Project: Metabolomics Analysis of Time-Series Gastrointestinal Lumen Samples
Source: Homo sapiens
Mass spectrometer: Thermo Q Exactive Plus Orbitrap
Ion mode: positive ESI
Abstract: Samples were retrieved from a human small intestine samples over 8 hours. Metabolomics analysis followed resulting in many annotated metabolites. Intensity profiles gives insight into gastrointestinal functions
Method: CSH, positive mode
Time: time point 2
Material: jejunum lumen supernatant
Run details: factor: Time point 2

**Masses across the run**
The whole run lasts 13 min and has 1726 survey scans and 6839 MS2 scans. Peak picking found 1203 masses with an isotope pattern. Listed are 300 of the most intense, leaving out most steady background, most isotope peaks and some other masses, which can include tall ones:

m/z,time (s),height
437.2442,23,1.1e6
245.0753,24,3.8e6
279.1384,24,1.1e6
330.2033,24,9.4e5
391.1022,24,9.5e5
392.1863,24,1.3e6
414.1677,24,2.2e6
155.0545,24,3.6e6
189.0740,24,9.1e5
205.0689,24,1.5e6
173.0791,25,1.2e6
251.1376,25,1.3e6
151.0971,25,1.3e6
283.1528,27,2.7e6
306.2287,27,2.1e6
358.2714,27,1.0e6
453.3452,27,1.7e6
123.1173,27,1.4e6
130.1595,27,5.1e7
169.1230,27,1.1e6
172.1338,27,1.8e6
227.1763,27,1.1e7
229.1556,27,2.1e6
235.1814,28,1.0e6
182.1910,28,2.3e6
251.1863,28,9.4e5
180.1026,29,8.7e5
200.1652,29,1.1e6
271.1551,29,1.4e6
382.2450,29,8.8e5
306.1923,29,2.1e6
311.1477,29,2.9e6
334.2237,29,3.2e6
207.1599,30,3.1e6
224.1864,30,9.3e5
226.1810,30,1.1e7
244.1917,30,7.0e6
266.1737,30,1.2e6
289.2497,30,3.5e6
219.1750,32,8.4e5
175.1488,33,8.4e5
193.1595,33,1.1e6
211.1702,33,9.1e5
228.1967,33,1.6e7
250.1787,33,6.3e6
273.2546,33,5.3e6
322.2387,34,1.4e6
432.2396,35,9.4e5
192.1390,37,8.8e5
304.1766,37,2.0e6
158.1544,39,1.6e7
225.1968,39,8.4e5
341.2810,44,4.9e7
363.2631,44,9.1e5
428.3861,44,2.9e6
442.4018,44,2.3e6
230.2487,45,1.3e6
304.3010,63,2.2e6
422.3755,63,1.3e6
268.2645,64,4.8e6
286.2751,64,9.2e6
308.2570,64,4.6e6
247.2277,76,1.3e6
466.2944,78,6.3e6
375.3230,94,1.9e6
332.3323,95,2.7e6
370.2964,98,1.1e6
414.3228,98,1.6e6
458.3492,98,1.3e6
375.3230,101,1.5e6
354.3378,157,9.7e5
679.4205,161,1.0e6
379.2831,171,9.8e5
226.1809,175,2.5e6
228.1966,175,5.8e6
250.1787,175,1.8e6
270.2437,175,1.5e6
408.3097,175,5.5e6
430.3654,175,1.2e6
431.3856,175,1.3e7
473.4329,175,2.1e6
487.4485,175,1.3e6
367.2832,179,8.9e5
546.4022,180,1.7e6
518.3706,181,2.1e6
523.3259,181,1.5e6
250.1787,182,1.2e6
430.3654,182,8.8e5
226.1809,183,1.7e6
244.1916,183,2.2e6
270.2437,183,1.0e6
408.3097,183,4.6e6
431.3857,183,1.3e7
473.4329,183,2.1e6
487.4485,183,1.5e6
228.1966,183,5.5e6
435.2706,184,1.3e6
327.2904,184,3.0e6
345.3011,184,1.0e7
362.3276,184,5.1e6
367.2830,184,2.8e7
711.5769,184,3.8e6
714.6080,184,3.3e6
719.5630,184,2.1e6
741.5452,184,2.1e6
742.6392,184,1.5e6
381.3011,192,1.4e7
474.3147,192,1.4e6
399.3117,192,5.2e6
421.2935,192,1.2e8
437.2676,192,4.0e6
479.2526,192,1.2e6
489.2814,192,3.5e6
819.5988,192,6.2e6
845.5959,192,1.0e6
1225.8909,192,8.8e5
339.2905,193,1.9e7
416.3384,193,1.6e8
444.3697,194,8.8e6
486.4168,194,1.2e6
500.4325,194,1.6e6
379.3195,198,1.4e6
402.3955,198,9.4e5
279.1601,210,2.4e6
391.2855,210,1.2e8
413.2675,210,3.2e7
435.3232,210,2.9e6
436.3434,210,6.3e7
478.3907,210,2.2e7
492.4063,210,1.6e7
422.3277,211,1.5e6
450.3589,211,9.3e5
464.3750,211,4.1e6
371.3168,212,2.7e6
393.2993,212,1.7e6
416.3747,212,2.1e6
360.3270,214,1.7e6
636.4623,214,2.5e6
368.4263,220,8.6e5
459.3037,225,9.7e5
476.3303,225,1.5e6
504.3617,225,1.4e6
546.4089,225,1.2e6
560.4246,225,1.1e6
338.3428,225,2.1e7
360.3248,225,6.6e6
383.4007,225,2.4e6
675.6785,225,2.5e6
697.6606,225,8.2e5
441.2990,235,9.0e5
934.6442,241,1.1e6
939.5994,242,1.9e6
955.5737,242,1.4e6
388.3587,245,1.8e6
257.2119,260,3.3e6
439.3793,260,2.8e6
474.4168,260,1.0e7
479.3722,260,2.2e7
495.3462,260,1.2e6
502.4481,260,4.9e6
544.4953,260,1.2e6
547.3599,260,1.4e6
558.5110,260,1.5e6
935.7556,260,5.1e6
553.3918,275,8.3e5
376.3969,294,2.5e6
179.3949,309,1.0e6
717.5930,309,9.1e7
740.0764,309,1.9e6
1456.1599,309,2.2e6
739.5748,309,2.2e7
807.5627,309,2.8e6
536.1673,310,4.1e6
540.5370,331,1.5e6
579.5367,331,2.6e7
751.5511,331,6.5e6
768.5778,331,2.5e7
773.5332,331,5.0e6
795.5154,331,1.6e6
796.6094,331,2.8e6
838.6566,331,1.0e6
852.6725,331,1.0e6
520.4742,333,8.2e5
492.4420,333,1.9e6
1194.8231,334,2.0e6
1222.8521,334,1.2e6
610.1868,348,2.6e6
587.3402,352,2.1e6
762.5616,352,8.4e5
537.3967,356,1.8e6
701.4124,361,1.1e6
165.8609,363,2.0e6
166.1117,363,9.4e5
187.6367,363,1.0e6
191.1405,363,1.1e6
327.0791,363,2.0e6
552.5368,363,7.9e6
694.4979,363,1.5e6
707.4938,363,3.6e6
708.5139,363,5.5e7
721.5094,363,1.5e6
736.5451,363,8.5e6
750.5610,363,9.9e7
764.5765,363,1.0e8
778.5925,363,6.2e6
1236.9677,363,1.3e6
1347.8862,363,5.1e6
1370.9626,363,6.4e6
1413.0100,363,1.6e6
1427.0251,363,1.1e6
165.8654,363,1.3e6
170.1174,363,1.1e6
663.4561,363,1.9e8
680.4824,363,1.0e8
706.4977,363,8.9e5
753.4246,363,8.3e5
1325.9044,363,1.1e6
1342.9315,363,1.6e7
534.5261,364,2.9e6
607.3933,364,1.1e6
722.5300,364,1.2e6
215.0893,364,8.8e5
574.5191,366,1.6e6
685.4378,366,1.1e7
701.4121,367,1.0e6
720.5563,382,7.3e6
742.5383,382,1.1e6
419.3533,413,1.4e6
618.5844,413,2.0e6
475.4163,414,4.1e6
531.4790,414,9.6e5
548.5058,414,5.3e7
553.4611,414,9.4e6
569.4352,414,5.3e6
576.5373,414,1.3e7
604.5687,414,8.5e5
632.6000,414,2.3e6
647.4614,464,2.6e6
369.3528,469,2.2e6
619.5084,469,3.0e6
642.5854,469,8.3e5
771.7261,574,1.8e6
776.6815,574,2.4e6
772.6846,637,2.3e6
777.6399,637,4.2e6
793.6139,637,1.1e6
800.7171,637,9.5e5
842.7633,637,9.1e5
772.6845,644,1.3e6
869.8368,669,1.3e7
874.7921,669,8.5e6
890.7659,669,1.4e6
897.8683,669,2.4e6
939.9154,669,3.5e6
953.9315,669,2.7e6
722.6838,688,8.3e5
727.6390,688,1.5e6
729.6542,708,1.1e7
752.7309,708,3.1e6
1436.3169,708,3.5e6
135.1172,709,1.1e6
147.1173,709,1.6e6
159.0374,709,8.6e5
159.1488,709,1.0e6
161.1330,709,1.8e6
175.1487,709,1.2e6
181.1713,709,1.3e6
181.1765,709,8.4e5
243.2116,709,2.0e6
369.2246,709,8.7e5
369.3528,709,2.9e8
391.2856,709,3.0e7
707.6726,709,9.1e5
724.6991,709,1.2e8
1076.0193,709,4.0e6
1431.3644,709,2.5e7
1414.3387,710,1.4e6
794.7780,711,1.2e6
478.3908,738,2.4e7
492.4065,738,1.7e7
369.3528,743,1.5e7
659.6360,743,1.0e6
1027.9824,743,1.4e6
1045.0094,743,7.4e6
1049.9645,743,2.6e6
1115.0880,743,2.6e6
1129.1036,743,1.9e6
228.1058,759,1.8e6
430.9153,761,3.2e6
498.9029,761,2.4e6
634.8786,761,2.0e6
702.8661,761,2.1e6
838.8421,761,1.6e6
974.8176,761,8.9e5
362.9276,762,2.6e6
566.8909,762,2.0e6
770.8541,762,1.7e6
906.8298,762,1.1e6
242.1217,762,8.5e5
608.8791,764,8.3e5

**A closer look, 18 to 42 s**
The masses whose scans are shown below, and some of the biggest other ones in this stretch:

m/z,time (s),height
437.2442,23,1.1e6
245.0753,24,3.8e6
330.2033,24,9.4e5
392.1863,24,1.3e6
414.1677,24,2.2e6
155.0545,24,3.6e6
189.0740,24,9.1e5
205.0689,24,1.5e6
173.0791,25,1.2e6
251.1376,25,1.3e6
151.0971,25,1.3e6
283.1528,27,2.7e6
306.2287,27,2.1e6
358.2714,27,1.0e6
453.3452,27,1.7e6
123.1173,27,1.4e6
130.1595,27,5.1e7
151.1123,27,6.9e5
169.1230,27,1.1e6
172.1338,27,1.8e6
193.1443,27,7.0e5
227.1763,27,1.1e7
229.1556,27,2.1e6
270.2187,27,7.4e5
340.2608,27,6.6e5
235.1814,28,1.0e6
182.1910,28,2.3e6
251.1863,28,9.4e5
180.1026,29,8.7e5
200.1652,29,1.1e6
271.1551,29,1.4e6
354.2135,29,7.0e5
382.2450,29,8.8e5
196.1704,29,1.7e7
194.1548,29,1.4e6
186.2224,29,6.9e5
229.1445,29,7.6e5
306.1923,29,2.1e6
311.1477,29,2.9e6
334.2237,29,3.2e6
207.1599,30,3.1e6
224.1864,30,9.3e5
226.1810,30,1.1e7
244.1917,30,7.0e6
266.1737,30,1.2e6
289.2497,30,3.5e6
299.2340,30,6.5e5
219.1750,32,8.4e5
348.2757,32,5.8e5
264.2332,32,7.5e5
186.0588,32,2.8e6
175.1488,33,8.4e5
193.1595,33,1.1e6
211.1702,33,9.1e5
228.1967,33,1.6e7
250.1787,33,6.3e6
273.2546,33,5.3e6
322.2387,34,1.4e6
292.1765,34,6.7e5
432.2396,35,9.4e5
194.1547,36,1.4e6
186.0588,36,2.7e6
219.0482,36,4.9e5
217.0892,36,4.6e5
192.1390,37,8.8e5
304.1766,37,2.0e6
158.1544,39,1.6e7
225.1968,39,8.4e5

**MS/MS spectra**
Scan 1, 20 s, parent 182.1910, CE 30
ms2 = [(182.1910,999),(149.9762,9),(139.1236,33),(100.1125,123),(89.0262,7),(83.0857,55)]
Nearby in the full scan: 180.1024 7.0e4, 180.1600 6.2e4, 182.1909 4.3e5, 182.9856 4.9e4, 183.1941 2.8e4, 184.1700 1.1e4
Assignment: The ion is C12H24N+. Confidence 1.00.
Fragment ions: m/z 83.0857 C6H11+ | m/z 100.1125 C6H14N+ | m/z 182.1910 C12H24N+ precursor

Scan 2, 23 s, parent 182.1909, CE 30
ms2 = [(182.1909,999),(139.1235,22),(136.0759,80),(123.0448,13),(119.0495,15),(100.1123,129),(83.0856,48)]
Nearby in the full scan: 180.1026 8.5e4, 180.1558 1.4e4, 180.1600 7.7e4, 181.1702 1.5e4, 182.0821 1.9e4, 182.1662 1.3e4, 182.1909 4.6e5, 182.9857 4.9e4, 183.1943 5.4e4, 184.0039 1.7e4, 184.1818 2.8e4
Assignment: The ion is C12H24N+. Confidence 0.94.
Fragment ions: m/z 83.0856 C6H11+ | m/z 100.1123 C6H14N+ | m/z 182.1909 C12H24N+ precursor

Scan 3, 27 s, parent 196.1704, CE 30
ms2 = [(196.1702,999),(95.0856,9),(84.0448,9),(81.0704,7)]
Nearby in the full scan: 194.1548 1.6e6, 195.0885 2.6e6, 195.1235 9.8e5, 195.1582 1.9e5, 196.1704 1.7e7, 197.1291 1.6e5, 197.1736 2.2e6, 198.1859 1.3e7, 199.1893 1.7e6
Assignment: The ion is C12H22NO+. Confidence 1.00.
Fragment ions: m/z 81.0704 C6H9+ | m/z 84.0448 C4H6NO+ | m/z 95.0856 C7H11+ | m/z 196.1702 C12H22NO+ precursor

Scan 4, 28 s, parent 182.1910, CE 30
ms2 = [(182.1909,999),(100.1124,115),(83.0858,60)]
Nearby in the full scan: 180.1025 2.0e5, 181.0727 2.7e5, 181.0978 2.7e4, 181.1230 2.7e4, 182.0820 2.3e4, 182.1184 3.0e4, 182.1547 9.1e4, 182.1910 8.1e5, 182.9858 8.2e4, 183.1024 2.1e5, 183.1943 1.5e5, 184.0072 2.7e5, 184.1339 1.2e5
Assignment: The ion is C12H24N+. Confidence 1.00.
Fragment ions: m/z 83.0858 C6H11+ | m/z 100.1124 C6H14N+ | m/z 182.1909 C12H24N+ precursor

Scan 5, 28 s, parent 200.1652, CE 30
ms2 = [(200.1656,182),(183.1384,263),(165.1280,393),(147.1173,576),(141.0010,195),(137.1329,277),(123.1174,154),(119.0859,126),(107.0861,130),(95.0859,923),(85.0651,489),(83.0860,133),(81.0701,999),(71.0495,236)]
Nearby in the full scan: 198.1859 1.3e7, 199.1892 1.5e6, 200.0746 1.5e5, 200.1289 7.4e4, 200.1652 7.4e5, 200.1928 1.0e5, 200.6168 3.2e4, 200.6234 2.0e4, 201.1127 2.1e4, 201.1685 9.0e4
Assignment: The ion is C11H22NO2+. Confidence 0.96.
Fragment ions: m/z 71.0495 C4H7O+ | m/z 81.0701 C6H9+ | m/z 83.0860 C6H11+ | m/z 85.0651 C5H9O+ | m/z 95.0859 C7H11+ | m/z 107.0861 C8H11+ | m/z 119.0859 C9H11+ | m/z 123.1174 C9H15+ | m/z 137.1329 C10H17+ | m/z 147.1173 C11H15+ | m/z 165.1280 C11H17O+ | m/z 183.1384 C11H19O2+ | m/z 200.1656 C11H22NO2+ precursor

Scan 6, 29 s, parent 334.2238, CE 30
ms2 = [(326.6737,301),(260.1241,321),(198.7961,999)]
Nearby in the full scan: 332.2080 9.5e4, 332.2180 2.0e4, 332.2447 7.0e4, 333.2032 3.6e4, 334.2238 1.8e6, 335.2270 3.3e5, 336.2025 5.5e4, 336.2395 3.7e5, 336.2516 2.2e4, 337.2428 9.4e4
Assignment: The ion is C16H32NO6+. A better scan would help confirm this. Some main peaks are unassigned, so the spectrum may be mixed.

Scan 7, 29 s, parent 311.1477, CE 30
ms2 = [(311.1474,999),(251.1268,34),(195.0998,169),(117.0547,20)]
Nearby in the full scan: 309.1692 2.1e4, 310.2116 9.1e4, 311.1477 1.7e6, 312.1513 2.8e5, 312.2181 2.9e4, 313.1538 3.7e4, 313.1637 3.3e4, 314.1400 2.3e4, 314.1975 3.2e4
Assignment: The ion is C14H24NaO6+. Confidence 0.98.
Fragment ions: m/z 117.0547 C5H9O3+ | m/z 195.0998 C9H16NaO3+ | m/z 251.1268 C12H20NaO4+ | m/z 311.1474 C14H24NaO6+ precursor

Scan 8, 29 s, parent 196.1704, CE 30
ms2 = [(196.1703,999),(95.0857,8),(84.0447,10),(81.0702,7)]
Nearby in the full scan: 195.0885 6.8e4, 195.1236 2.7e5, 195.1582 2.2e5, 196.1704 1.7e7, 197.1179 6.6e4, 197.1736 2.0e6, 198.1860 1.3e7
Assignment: The ion is C12H22NO+. Confidence 1.00.
Fragment ions: m/z 81.0702 C6H9+ | m/z 84.0447 C4H6NO+ | m/z 95.0857 C7H11+ | m/z 196.1703 C12H22NO+ precursor

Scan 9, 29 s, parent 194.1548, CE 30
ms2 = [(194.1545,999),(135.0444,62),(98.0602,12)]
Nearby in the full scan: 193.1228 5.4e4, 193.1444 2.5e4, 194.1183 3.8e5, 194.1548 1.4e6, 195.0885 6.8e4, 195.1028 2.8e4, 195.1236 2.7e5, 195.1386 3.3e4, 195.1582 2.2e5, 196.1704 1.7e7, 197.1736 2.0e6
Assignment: Tentative composition C12H20NO+. This ion alone may not settle the call.

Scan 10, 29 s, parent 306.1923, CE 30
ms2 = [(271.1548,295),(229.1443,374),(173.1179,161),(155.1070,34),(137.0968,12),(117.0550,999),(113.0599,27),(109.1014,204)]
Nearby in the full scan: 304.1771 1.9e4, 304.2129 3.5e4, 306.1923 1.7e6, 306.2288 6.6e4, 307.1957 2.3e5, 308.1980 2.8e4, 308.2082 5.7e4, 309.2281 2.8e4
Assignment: The ion is C14H28NO6+. Confidence 1.00.
Fragment ions: m/z 109.1014 C8H13+ | m/z 117.0550 C5H9O3+ | m/z 173.1179 C9H17O3+ | m/z 229.1443 C12H21O4+ | m/z 271.1548 C14H23O5+

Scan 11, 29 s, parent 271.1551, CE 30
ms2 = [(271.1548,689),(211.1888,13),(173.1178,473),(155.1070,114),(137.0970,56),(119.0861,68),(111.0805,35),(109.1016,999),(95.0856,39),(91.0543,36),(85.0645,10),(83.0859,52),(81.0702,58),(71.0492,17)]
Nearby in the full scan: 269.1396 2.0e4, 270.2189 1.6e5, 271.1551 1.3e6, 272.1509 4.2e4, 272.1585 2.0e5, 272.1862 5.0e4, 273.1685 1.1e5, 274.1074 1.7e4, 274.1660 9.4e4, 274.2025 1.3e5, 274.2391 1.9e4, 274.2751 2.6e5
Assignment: Appears at about the same time as scan 10, and the two masses fit one molecule, C14H24O6, as [M+NH4]+ there and [M+H-H2O]+ here. That would make the ion C14H23O5+.
Fragment ions: m/z 81.0702 C6H9+ | m/z 83.0859 C6H11+ | m/z 109.1016 C8H13+ | m/z 119.0861 C9H11+ | m/z 137.0970 C9H13O+ | m/z 155.1070 C9H15O2+ | m/z 173.1178 C9H17O3+ | m/z 271.1548 C14H23O5+ precursor

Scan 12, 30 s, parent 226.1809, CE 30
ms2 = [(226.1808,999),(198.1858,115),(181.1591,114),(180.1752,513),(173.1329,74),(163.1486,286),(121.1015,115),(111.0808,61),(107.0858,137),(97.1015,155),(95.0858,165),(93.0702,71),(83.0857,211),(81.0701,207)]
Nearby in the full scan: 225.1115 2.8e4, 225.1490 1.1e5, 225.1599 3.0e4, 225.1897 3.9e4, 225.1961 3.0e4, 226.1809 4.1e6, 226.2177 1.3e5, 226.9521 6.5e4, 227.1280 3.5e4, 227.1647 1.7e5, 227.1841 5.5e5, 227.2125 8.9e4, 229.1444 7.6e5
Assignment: Level 3: related to the [M+H-H2O]+ ion of Brassylic acid, O=C(O)CCCCCCCCCCCC(=O)O, with +HN -O (-0.9840 Da). Ion formula C13H24NO2+. Most simply O replaced by NH (such as acid to amide), position undetermined. The scaffold is a hypothesis.
Fragment ions: m/z 81.0701 C6H9+ | m/z 83.0857 C6H11+ | m/z 93.0702 C7H9+ | m/z 95.0858 C7H11+ | m/z 97.1015 C7H13+ | m/z 107.0858 C8H11+ | m/z 111.0808 C7H11O+ | m/z 121.1015 C9H13+ | m/z 163.1486 C12H19+ | m/z 173.1329 C13H17+ | m/z 180.1752 C12H22N+ | m/z 181.1591 C12H21O+ | m/z 226.1808 C13H24NO2+ precursor

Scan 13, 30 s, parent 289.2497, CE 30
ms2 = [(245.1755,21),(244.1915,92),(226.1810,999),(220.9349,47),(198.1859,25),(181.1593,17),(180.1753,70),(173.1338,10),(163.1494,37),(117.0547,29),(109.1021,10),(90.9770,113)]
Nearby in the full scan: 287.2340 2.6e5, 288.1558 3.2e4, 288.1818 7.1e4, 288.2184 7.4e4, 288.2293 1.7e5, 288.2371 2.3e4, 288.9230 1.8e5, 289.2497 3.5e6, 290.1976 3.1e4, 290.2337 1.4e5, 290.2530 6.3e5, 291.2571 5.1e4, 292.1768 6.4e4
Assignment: Tentative composition C15H33N2O3+. Confidence 0.50.
Fragment ions: m/z 180.1753 C12H22N+ | m/z 226.1810 C13H24NO2+ | m/z 244.1915 C13H26NO3+

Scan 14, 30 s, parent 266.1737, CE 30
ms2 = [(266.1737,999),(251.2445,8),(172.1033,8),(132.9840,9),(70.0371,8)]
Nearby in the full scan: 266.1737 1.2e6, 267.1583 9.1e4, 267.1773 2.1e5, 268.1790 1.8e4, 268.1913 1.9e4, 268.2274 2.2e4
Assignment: The ion is C13H25NNaO3+. This ion alone may not settle the call.

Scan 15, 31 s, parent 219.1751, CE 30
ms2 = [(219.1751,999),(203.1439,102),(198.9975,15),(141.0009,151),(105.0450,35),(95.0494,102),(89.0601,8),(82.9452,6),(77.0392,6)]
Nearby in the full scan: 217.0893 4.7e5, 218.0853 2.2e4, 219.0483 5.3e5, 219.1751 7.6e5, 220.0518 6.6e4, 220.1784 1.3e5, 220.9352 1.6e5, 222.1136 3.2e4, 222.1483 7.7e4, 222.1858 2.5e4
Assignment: C15H23O+; most likely C15H22O as [M+H]+. No structure assigned. Confidence 0.86.
Fragment ions: m/z 77.0392 C6H5+ | m/z 95.0494 C6H7O+ | m/z 203.1439 C14H19O+ | m/z 219.1751 C15H23O+ precursor

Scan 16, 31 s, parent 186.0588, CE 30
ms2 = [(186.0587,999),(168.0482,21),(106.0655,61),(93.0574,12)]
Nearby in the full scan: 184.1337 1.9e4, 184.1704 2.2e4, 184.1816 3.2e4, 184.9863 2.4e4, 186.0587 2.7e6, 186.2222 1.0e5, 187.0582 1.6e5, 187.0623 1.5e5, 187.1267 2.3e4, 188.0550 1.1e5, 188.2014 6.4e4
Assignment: Tentative composition C8H12NO2S+. The call may need more than this one scan. Confidence 0.84.
Fragment ions: m/z 93.0574 C6H7N+• | m/z 106.0655 C7H8N+ | m/z 168.0482 C8H10NOS+ | m/z 186.0587 C8H12NO2S+ precursor

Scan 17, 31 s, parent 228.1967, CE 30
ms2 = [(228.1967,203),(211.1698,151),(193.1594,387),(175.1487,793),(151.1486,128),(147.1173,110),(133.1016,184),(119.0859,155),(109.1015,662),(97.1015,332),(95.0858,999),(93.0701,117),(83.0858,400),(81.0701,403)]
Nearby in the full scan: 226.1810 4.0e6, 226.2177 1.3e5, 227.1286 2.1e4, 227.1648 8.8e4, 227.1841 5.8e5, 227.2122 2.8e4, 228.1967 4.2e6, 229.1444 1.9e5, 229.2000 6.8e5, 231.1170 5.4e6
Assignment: The ion is C13H26NO2+. Confidence 1.00.
Fragment ions: m/z 81.0701 C6H9+ | m/z 83.0858 C6H11+ | m/z 93.0701 C7H9+ | m/z 95.0858 C7H11+ | m/z 97.1015 C7H13+ | m/z 109.1015 C8H13+ | m/z 119.0859 C9H11+ | m/z 133.1016 C10H13+ | m/z 147.1173 C11H15+ | m/z 151.1486 C11H19+ | m/z 175.1487 C13H19+ | m/z 193.1594 C13H21O+ | m/z 211.1698 C13H23O2+ | m/z 228.1967 C13H26NO2+ precursor

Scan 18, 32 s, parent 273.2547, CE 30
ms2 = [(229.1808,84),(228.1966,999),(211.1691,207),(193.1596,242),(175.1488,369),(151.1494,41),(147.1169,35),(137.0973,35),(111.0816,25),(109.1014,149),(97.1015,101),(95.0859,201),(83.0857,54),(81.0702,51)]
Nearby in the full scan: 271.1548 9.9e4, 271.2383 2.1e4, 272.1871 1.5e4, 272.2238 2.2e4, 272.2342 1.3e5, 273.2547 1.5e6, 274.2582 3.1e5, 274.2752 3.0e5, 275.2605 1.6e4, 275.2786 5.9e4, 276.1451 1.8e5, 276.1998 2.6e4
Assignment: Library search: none. Formula candidates: C15H33N2O2+, score 0.52. If right, neutral C15H32N2O2, [M+H]+. Under C15H33N2O2+: assigned ions: 228.1966 C13H26NO2+, 109.1014 C8H13+, 97.1015 C7H13+, 95.0859 C7H11+, 83.0857 C6H11+, 81.0702 C6H9+. Neutral losses: C2H7N to 228.1966.

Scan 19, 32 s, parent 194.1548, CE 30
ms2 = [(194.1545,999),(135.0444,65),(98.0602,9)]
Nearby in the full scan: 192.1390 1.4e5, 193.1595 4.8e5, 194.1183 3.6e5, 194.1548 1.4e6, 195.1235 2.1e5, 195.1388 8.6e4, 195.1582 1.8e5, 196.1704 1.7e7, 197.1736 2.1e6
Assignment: Tentative composition C12H20NO+. This ion alone may not settle the call.

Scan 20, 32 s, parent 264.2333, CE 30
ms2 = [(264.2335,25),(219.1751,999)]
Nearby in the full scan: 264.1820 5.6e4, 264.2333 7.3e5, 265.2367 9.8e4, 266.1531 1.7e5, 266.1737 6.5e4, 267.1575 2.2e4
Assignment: The ion is C17H30NO+. A better scan would help confirm this. Confidence 0.98.
Fragment ions: m/z 219.1751 C15H23O+ | m/z 264.2335 C17H30NO+ precursor

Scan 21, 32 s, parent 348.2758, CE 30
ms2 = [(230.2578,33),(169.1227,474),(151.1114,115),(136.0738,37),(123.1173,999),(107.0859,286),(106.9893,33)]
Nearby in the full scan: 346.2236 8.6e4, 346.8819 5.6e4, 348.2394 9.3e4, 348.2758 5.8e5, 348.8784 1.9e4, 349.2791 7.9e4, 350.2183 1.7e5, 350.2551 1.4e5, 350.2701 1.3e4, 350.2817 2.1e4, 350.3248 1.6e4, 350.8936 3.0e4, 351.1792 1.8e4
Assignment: C18H38NO5+; most likely C18H34O5 as [M+NH4]+. No structure assigned. Confidence 0.74.
Fragment ions: m/z 107.0859 C8H11+ | m/z 123.1173 C9H15+ | m/z 151.1114 C10H15O+ | m/z 169.1227 C10H17O2+

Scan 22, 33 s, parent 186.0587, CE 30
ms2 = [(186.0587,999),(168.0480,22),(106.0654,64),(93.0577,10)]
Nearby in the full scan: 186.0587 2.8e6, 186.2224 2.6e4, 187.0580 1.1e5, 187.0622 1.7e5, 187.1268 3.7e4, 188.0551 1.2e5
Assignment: Tentative composition C8H12NO2S+. The call may need more than this one scan. Confidence 0.72.
Fragment ions: m/z 93.0577 C6H7N+• | m/z 106.0654 C7H8N+ | m/z 168.0480 C8H10NOS+ | m/z 186.0587 C8H12NO2S+ precursor

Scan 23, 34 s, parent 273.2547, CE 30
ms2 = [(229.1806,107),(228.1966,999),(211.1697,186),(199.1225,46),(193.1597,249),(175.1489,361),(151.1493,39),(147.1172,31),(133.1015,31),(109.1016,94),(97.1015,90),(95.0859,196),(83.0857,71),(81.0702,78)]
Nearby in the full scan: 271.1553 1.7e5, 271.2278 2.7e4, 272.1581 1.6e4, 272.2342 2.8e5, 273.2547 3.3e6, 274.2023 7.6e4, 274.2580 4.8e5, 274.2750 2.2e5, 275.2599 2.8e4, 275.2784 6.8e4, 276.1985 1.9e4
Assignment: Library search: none. Formula candidates: C15H33N2O2+, score 0.44. Neutral losses: C2H7N to 228.1966. By mass alone: 109.1016 C8H13+, 97.1015 C7H13+, 95.0859 C7H11+, 83.0857 C6H11+, 81.0702 C6H9+.

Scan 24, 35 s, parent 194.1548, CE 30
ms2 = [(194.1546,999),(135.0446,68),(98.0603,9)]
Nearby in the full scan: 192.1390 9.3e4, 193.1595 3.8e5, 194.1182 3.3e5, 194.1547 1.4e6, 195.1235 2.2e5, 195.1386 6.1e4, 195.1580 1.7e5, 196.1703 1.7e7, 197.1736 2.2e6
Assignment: Tentative composition C12H20NO+. This ion alone may not settle the call.

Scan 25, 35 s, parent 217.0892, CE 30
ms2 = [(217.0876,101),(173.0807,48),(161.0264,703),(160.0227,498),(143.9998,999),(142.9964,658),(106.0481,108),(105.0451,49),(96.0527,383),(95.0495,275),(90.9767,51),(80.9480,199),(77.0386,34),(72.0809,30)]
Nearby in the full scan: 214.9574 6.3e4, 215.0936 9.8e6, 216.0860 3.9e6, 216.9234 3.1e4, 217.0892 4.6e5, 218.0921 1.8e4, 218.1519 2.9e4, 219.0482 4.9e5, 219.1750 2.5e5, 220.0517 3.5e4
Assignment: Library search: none. Formula: undetermined. Neutral losses: C4H8 to 161.0264. By mass alone: 95.0495 C6H7O+.

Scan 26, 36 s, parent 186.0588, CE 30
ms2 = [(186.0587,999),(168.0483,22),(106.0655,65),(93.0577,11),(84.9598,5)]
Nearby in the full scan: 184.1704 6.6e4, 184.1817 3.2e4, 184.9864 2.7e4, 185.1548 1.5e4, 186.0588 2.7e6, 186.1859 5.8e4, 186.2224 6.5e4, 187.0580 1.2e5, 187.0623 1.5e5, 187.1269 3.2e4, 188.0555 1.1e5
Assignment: Tentative composition C8H12NO2S+. The call may need more than this one scan. Confidence 0.83.
Fragment ions: m/z 93.0577 C6H7N+• | m/z 106.0655 C7H8N+ | m/z 168.0483 C8H10NOS+ | m/z 186.0587 C8H12NO2S+ precursor

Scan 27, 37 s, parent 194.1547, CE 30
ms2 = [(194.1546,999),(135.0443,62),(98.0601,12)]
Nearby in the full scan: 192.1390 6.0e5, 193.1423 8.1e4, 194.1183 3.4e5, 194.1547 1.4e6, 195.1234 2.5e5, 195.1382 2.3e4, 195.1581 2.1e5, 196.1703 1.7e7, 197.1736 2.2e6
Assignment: The ion is C12H20NO+. This ion alone may not settle the call.

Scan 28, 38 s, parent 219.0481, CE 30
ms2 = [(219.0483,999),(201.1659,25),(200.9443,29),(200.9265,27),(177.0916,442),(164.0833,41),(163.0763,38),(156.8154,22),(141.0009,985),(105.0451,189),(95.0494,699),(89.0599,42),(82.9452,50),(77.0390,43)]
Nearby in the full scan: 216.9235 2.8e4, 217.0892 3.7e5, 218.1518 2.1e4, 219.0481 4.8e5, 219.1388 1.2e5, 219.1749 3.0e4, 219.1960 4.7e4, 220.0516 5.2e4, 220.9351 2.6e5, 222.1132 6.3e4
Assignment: Tentatively Diphenylsulfone, O=S(=O)(c1ccccc1)c1ccccc1 (C12H10O2S, [M+H]+). The call may need more than this one scan. Confidence 0.64.
Structure candidates for C12H10O2S [M+H]+, most likely first: Diphenylsulfone, O=S(=O)(c1ccccc1)c1ccccc1 0.64 | other 0.36
Fragment ions: m/z 77.0390 C6H5+ | m/z 95.0494 C6H7O+ | m/z 141.0009 C6H5O2S+ | m/z 219.0483 C12H11O2S+ precursor

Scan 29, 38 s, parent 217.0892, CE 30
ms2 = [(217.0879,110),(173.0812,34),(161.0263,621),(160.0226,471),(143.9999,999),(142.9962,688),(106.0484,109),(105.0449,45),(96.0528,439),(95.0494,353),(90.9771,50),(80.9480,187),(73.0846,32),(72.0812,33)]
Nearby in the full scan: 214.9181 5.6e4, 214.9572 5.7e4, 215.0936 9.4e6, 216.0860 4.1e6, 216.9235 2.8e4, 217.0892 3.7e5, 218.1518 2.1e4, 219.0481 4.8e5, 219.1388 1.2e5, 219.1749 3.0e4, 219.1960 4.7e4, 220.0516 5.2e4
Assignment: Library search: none. Formula: undetermined. Neutral losses: C4H8 to 161.0263. By mass alone: 95.0494 C6H7O+.

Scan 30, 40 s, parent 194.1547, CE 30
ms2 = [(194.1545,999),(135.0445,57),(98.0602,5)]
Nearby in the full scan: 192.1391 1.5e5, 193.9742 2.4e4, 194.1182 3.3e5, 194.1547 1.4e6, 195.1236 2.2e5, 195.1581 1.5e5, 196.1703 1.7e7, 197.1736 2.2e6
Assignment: The ion is C12H20NO+. This ion alone may not settle the call.

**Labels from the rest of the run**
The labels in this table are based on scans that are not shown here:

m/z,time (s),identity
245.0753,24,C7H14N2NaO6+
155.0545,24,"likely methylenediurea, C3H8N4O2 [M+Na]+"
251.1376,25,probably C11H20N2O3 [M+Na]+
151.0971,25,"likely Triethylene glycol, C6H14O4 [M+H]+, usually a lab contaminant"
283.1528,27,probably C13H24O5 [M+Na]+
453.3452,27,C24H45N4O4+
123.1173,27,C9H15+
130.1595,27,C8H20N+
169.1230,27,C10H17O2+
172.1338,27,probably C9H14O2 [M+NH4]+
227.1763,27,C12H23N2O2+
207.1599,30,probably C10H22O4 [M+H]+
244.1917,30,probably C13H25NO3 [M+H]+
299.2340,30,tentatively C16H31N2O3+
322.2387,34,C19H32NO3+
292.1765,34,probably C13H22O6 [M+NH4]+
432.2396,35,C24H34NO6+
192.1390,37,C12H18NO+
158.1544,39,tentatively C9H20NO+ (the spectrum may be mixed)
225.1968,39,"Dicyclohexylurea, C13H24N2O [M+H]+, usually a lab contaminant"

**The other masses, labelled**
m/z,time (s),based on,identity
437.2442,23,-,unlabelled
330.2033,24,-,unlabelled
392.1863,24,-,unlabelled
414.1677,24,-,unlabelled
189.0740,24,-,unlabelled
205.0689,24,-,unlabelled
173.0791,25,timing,"probably [M+Na]+ of the molecule that gives 151.0971 (likely Triethylene glycol), usually a lab contaminant"
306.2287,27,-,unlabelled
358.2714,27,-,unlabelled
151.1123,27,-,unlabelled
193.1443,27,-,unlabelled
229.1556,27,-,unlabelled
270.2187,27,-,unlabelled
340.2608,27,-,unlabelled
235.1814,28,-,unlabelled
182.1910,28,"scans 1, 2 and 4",C12H24N+
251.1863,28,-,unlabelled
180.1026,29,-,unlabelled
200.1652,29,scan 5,C11H22NO2+
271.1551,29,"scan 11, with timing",probably [M+H-H2O]+ of the molecule that gives 306.1923 (C14H24O6)
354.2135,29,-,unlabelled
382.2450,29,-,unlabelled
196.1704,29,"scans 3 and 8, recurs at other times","C12H22NO+ (perhaps background, or a peak's tail)"
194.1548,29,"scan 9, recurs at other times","tentatively C12H20NO+ (perhaps background, or a peak's tail)"
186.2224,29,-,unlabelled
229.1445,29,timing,probably an in-source fragment of the molecule that gives 306.1923 (C14H24O6)
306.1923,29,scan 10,"C14H28NO6+, which with 311.1477, 271.1551 and 229.1445 fits [M+NH4]+ of C14H24O6"
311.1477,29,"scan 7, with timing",probably [M+Na]+ of the molecule that gives 306.1923 (C14H24O6)
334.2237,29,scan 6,probably C16H32NO6+ (the spectrum may be mixed)
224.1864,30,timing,probably [M+NH4]+ of the molecule that gives 207.1599 (C10H22O4)
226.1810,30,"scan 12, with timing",probably [M+H-H2O]+ of the molecule that gives 244.1917 (C13H25NO3)
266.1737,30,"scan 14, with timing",probably [M+Na]+ of the molecule that gives 244.1917 (C13H25NO3)
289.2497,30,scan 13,tentatively C15H33N2O3+
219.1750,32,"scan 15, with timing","C15H23O+, probably an in-source fragment of the molecule that gives 264.2332 (C17H30NO+)"
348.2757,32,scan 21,probably C18H34O5 [M+NH4]+
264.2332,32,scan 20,probably C17H30NO+
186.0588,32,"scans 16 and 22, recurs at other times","tentatively C8H12NO2S+ (perhaps background, or a peak's tail)"
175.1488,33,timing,probably [M+H-2H2O]+ of the molecule that gives 228.1967 (C13H22O2)
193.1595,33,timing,probably [M+H-H2O]+ of the molecule that gives 228.1967 (C13H22O2)
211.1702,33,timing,probably [M+H]+ of the molecule that gives 228.1967 (C13H22O2)
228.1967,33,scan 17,"C13H26NO2+, which with 211.1702, 193.1595 and 175.1488 fits [M+NH4]+ of C13H22O2"
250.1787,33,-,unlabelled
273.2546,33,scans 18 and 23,unlabelled
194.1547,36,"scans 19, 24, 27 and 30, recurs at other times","tentatively C12H20NO+ (perhaps background, or a peak's tail)"
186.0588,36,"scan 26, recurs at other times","tentatively C8H12NO2S+ (perhaps background, or a peak's tail)"
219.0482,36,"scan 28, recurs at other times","tentatively Diphenylsulfone, C12H10O2S [M+H]+, usually a lab contaminant (perhaps background, or a peak's tail)"
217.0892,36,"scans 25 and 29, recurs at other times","unlabelled (perhaps background, or a peak's tail)"
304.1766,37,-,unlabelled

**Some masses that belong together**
- At 25 s, 2 masses probably come from one molecule, likely Triethylene glycol (C6H14O4), usually a lab contaminant: 151.0971 [M+H]+ and 173.0791 [M+Na]+.
- At 29 s, 4 masses probably come from one molecule, C14H24O6: 306.1923 [M+NH4]+, 311.1477 [M+Na]+, 271.1551 [M+H-H2O]+ and 229.1445 fragment.
- At 30 s, 3 masses probably come from one molecule, C13H25NO3: 244.1917 [M+H]+, 266.1737 [M+Na]+ and 226.1810 [M+H-H2O]+.
- At 30 s, 2 masses probably come from one molecule, C10H22O4: 207.1599 [M+H]+ and 224.1864 [M+NH4]+.
- At 33 s, 4 masses probably come from one molecule, C13H22O2: 228.1967 [M+NH4]+, 211.1702 [M+H]+, 193.1595 [M+H-H2O]+ and 175.1488 [M+H-2H2O]+.